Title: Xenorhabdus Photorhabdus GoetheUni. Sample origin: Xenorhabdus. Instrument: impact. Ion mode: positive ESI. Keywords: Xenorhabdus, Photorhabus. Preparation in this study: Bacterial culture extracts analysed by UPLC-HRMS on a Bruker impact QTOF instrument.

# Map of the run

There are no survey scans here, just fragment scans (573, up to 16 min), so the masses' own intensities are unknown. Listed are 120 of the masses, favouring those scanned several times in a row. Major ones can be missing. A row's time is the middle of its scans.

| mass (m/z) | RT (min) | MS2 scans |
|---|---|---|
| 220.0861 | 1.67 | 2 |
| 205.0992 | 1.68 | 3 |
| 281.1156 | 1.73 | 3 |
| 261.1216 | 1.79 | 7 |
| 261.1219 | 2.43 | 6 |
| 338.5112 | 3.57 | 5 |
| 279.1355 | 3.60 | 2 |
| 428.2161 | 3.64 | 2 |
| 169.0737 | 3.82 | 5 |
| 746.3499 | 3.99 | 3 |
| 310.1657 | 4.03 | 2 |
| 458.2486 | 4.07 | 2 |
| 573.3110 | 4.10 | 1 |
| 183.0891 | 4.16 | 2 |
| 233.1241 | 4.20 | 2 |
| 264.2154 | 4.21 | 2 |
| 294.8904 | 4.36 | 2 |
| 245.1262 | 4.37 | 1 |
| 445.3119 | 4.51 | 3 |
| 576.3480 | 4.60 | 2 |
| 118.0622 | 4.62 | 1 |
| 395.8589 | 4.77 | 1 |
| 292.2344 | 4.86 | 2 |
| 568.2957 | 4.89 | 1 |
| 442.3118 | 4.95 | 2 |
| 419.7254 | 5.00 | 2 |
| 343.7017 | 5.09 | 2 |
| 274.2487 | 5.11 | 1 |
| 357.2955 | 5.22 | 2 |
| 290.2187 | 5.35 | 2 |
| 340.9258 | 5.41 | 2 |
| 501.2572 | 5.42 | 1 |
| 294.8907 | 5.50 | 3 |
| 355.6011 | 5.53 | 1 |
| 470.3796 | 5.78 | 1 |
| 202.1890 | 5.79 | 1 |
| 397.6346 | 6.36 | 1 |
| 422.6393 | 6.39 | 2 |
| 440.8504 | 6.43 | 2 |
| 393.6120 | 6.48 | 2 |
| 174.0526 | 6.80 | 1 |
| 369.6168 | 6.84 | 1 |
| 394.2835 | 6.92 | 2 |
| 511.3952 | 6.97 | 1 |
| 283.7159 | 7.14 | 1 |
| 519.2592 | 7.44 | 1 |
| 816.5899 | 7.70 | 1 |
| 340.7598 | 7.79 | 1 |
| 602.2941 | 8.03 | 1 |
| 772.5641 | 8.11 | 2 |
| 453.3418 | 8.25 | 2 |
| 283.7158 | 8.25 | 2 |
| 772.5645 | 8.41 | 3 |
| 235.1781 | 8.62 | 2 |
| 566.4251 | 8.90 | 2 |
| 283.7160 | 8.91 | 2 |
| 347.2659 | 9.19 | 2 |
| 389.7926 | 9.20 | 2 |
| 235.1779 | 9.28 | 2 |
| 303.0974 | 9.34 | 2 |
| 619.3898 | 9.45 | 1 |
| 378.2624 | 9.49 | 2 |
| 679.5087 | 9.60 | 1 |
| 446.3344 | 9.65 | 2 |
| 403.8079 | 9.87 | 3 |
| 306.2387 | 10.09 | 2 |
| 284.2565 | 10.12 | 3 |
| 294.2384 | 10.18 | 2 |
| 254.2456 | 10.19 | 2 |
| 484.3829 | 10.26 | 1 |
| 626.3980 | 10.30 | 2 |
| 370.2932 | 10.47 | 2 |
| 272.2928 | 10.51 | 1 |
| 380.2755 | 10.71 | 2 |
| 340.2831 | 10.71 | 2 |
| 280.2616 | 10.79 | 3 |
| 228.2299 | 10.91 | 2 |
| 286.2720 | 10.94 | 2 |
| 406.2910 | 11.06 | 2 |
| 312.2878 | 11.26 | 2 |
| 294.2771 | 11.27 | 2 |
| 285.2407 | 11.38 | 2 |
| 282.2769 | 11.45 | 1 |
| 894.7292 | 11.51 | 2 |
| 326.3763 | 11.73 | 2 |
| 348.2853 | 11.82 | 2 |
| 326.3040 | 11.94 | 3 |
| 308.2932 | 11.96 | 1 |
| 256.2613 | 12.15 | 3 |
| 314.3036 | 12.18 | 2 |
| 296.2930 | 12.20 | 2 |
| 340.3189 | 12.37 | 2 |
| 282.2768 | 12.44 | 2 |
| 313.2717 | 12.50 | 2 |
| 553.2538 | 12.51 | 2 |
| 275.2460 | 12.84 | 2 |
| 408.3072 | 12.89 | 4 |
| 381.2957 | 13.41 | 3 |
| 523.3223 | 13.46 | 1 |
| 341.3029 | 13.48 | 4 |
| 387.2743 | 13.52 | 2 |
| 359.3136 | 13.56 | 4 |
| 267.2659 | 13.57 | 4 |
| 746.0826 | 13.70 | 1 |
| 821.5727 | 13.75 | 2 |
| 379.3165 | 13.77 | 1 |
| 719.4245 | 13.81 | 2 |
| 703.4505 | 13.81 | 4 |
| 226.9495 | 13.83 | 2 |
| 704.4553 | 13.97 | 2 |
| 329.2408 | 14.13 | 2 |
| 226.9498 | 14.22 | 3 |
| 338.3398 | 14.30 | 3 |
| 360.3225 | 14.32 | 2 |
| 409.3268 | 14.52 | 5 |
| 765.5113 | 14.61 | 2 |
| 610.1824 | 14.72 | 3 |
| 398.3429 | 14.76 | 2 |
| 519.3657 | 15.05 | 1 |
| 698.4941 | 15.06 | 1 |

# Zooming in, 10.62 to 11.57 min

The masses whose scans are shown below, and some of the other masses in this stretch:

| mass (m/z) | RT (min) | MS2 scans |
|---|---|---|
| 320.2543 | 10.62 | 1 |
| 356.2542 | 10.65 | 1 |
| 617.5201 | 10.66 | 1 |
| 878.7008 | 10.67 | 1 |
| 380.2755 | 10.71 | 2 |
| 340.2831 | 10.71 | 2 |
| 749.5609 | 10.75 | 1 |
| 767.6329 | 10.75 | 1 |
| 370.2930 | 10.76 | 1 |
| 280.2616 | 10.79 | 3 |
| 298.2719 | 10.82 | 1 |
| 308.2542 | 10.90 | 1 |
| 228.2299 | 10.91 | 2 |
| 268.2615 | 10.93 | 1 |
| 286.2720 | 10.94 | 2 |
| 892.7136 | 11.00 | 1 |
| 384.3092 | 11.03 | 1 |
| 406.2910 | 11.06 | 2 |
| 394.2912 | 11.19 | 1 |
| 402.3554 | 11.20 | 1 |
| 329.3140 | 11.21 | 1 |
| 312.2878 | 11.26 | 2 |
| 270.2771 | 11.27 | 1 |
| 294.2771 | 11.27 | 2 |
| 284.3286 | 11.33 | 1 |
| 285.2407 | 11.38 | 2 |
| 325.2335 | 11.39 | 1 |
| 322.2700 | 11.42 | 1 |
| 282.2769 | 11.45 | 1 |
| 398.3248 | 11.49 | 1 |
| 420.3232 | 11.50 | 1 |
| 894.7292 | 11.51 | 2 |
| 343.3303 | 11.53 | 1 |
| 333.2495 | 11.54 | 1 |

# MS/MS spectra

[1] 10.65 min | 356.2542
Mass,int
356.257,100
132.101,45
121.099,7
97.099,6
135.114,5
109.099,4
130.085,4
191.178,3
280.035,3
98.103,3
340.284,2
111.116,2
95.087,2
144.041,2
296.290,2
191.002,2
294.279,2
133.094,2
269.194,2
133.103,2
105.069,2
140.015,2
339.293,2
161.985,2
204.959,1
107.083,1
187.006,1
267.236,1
Ion C21H35NNaO2+, likely [M+Na]+ of C21H35NO2; structure open. Likely class: Benzene and substituted derivatives. Another ion of the same compound would help confirm this.
Peaks:
- 356.257 C21H35NNaO2+ precursor
- 191.178 C14H23+ (C7H12NNaO2 lost)
- 144.041 C7H7NNaO+
- 132.101 C6H14NO2+
- 130.085 C6H12NO2+
- 111.116 C8H15+
- 97.099 C7H13+

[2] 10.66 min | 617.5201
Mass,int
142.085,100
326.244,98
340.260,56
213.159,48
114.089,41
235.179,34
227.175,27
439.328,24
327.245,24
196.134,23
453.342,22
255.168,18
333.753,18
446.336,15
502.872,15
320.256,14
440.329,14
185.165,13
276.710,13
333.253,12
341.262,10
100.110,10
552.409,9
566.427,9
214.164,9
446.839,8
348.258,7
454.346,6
Best ion formula, uncertain: C36H70N2NaO4+. Another ion of the same compound would help confirm this.
Peaks:
- 235.179 C14H23N2O+
- 185.165 C10H21N2O+
- 142.085 C7H12NO2+
- 114.089 C6H12NO+
- 100.110 C6H14N+

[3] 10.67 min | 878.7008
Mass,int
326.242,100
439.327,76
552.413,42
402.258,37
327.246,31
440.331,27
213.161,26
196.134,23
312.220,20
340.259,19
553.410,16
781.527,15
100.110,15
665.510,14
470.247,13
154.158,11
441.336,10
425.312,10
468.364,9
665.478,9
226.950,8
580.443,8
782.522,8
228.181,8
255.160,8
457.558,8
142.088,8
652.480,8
Fragments with one fitting formula: 154.158 C10H20N+, 100.110 C6H14N+.

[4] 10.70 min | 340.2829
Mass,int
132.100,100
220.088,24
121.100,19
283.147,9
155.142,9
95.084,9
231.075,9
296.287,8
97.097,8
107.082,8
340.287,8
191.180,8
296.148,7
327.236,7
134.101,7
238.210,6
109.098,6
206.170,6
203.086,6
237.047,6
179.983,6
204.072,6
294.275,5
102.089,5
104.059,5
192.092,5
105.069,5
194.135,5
The ion is C20H38NO3+.
Peaks:
- 294.275 C19H36NO+ (CH2O2 lost)
- 155.142 C10H19O+ (C10H19NO2 lost)
- 132.100 C6H14NO2+
- 121.100 C9H13+
- 105.069 C8H9+
- 102.089 C5H12NO+
- 95.084 C7H11+

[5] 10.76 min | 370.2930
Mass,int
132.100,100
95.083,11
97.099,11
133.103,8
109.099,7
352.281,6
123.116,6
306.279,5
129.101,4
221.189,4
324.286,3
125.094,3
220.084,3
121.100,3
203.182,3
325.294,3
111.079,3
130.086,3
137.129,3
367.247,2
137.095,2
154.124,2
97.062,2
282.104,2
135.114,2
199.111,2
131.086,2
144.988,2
Best ion formula, uncertain: C21H40NO4+. Likely class: Carboxylic acids and derivatives.
Peaks:
- 352.281 C21H38NO3+ (H2O lost)
- 306.279 C20H36NO+ (CH2O2 + H2O lost)
- 132.100 C6H14NO2+
- 123.116 C9H15+
- 109.099 C8H13+
- 97.099 C7H13+
- 95.083 C7H11+

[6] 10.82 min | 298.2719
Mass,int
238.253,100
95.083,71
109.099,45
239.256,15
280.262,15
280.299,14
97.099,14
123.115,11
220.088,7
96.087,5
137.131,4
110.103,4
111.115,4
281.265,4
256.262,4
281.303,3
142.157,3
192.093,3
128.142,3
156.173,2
Ion C18H36NO2+, likely [M+H]+ of C18H35NO2; structure open.
Ranked candidates for C18H35NO2 [M+H]+:
- CC(=O)NCCCCCCCC=CCCCCCCCO (in silico), p=0.12
- C=CCCCCCCCCCCCC(O)C(C)NC(C)=O (in silico), p=0.03
- none of these, p=0.85
Peaks:
- 280.262 C18H34NO+ (H2O lost)
- 238.253 C16H32N+ (C2H4O2 lost)
- 137.131 C10H17+ (C8H19NO2 lost)
- 123.115 C9H15+ (C9H21NO2 lost)
- 109.099 C8H13+ (C10H23NO2 lost)
- 97.099 C7H13+
- 95.083 C7H11+

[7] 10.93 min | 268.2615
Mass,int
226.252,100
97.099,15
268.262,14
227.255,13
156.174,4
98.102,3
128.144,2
The ion is C17H34NO+.
Ranked candidates for C17H33NO [M+H]+:
- CCCCC=CCCCCCCCCCNC(C)=O (in silico), p=0.10
- none of these, p=0.90
Peaks:
- 268.262 C17H34NO+ precursor
- 226.252 C15H32N+ (C2H2O lost)
- 97.099 C7H13+ (C10H21NO lost)

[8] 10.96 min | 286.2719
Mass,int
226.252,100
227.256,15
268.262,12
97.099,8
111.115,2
Ion C17H36NO2+, likely [M+H]+ of C17H35NO2; structure open.
Peaks:
- 268.262 C17H34NO+ (H2O lost)
- 226.252 C15H32N+ (C2H4O2 lost)
- 97.099 C7H13+ (C10H23NO2 lost)

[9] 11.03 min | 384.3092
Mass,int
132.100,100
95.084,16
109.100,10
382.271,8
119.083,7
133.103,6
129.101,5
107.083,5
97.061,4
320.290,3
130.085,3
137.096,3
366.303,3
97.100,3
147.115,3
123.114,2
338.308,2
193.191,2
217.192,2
Best ion formula, uncertain: C22H42NO4+. Likely class: Carboxylic acids and derivatives.
Peaks:
- 132.100 C6H14NO2+
- 119.083 C9H11+
- 109.100 C8H13+
- 107.083 C8H11+
- 95.084 C7H11+

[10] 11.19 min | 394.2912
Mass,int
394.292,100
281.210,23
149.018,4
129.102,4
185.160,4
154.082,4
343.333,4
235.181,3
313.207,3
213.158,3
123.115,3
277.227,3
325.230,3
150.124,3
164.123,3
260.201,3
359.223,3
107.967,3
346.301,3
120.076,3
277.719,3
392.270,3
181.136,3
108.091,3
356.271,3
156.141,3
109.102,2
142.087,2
Unknown.

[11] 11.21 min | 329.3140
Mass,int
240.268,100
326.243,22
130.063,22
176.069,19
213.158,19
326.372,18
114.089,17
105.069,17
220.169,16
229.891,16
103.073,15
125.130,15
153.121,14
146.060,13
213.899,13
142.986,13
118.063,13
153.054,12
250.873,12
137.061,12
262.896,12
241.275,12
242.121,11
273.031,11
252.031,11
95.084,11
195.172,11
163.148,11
Best ion formula, uncertain: C19H41N2O2+. Another ion of the same compound would help confirm this. Some main peaks are unassigned, so the spectrum may be mixed.

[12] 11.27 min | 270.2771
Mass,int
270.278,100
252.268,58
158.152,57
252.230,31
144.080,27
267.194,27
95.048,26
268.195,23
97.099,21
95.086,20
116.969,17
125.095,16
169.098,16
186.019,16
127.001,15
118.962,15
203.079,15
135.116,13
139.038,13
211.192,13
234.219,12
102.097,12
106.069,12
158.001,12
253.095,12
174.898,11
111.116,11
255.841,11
Best ion formula, uncertain: C17H36NO+.

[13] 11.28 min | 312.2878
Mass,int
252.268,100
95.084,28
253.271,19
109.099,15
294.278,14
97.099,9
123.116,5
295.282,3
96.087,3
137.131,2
Best ion formula, uncertain: C19H38NO2+.
Peaks:
- 294.278 C19H36NO+ (H2O lost)
- 252.268 C17H34N+ (C2H4O2 lost)
- 123.116 C9H15+ (C10H23NO2 lost)
- 109.099 C8H13+
- 97.099 C7H13+
- 95.084 C7H11+

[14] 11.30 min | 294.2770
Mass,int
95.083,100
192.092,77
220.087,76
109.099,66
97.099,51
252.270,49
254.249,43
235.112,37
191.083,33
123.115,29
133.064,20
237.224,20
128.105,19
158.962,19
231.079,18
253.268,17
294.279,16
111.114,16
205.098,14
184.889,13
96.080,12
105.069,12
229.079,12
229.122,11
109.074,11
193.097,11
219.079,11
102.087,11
Best ion formula, uncertain: C19H36NO+.

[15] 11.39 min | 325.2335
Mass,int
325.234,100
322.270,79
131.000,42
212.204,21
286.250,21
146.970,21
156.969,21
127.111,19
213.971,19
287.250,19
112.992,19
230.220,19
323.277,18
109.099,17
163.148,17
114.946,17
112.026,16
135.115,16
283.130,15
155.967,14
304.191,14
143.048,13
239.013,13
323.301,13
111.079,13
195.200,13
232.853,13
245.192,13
Best ion formula, uncertain: C17H34NaO4+. Another ion of the same compound would help confirm this. Some main peaks are unassigned, so the spectrum may be mixed.

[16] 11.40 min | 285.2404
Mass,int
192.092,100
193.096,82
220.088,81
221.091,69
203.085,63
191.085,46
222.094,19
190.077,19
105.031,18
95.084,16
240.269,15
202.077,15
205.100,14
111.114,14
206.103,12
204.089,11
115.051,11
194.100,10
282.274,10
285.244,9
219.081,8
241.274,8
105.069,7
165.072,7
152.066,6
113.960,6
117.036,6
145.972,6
Best ion formula, uncertain: C17H33O3+. This scan alone may not settle the call. Some main peaks are unassigned, so the spectrum may be mixed.

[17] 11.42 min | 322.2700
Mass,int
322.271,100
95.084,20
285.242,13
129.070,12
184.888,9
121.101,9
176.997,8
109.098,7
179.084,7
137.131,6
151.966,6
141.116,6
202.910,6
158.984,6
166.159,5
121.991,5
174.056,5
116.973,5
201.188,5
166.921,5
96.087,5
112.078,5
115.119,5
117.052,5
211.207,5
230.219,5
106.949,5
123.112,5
The ion is C18H37NNaO2+. Another ion of the same compound would help confirm this.

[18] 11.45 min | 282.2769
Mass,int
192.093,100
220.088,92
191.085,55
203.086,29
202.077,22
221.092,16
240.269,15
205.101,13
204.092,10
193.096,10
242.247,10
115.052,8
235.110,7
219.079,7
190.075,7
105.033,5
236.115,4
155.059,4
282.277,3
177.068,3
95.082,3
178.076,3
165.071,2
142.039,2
Best ion formula, uncertain: C18H36NO+. This scan alone may not settle the call. Some main peaks are unassigned, so the spectrum may be mixed.

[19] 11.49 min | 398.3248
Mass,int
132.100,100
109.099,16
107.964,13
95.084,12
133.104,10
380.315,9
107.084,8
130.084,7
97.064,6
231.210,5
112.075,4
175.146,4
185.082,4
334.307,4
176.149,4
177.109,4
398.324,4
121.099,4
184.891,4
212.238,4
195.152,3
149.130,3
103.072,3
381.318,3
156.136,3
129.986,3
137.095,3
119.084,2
The ion is C23H44NO4+. Likely class: Carboxylic acids and derivatives.
Peaks:
- 398.324 C23H44NO4+ precursor
- 380.315 C23H42NO3+ (H2O lost)
- 132.100 C6H14NO2+
- 130.084 C6H12NO2+
- 109.099 C8H13+
- 107.084 C8H11+
- 97.064 C6H9O+
- 95.084 C7H11+

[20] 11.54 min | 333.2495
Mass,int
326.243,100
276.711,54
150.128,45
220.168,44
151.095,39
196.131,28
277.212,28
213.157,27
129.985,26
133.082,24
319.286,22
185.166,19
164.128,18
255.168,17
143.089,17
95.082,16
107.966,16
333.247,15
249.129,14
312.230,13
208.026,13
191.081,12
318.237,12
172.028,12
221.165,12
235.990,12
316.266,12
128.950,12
Fragments with one fitting formula: 150.128 C10H16N+.

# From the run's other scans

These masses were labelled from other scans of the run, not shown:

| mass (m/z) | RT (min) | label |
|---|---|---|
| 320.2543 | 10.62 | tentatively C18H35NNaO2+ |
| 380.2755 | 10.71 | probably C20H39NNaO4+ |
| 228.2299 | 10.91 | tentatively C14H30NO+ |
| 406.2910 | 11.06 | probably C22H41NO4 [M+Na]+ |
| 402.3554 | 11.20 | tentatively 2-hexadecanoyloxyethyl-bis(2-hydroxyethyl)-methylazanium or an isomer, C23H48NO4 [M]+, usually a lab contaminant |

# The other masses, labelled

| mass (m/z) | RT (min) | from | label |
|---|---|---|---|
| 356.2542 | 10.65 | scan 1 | probably C21H35NO2 [M+Na]+ |
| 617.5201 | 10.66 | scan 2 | tentatively C36H70N2NaO4+ |
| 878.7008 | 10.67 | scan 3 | no label |
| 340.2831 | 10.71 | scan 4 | C20H38NO3+ |
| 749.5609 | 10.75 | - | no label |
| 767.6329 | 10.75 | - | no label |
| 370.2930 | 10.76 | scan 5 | tentatively C21H40NO4+ |
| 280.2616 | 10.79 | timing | probably [M+H-H2O]+ of the molecule that gives 298.2719 (C18H35NO2) |
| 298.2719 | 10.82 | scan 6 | probably C18H35NO2 [M+H]+ |
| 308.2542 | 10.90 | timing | probably [M+Na]+ of the molecule that gives 286.2720 (C17H35NO2) |
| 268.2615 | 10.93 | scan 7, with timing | probably [M+H-H2O]+ of the molecule that gives 286.2720 (C17H35NO2) |
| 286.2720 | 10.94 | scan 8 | probably C17H35NO2 [M+H]+ |
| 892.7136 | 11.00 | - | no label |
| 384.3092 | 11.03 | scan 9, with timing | probably [M+H]+ of the molecule that gives 406.2910 (C22H41NO4) |
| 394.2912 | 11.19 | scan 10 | no label |
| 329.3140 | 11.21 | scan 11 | tentatively C19H41N2O2+ (the spectrum may be mixed) |
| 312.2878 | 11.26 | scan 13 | tentatively C19H38NO2+ |
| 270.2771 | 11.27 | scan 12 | tentatively C17H36NO+ |
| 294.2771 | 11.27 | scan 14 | tentatively C19H36NO+ |
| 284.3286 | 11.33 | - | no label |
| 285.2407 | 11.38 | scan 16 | tentatively C17H33O3+ (the spectrum may be mixed) |
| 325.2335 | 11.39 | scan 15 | tentatively C17H34NaO4+ (the spectrum may be mixed) |
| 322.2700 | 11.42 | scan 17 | probably C18H37NNaO2+ |
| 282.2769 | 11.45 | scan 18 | tentatively C18H36NO+ (the spectrum may be mixed) |
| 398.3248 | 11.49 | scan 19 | C23H44NO4+ |
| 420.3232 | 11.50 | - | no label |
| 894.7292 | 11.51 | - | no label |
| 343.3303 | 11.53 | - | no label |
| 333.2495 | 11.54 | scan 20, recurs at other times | no label (perhaps background, or a peak's tail) |

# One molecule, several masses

- At 10.82 min, 2 masses probably come from one molecule, C18H35NO2: 298.2719 [M+H]+ and 280.2616 [M+H-H2O]+.
- At 10.94 min, 3 masses probably come from one molecule, C17H35NO2: 286.2720 [M+H]+, 308.2542 [M+Na]+ and 268.2615 [M+H-H2O]+.
- At 11.06 min, 2 masses probably come from one molecule, C22H41NO4: 406.2910 [M+Na]+ and 384.3092 [M+H]+.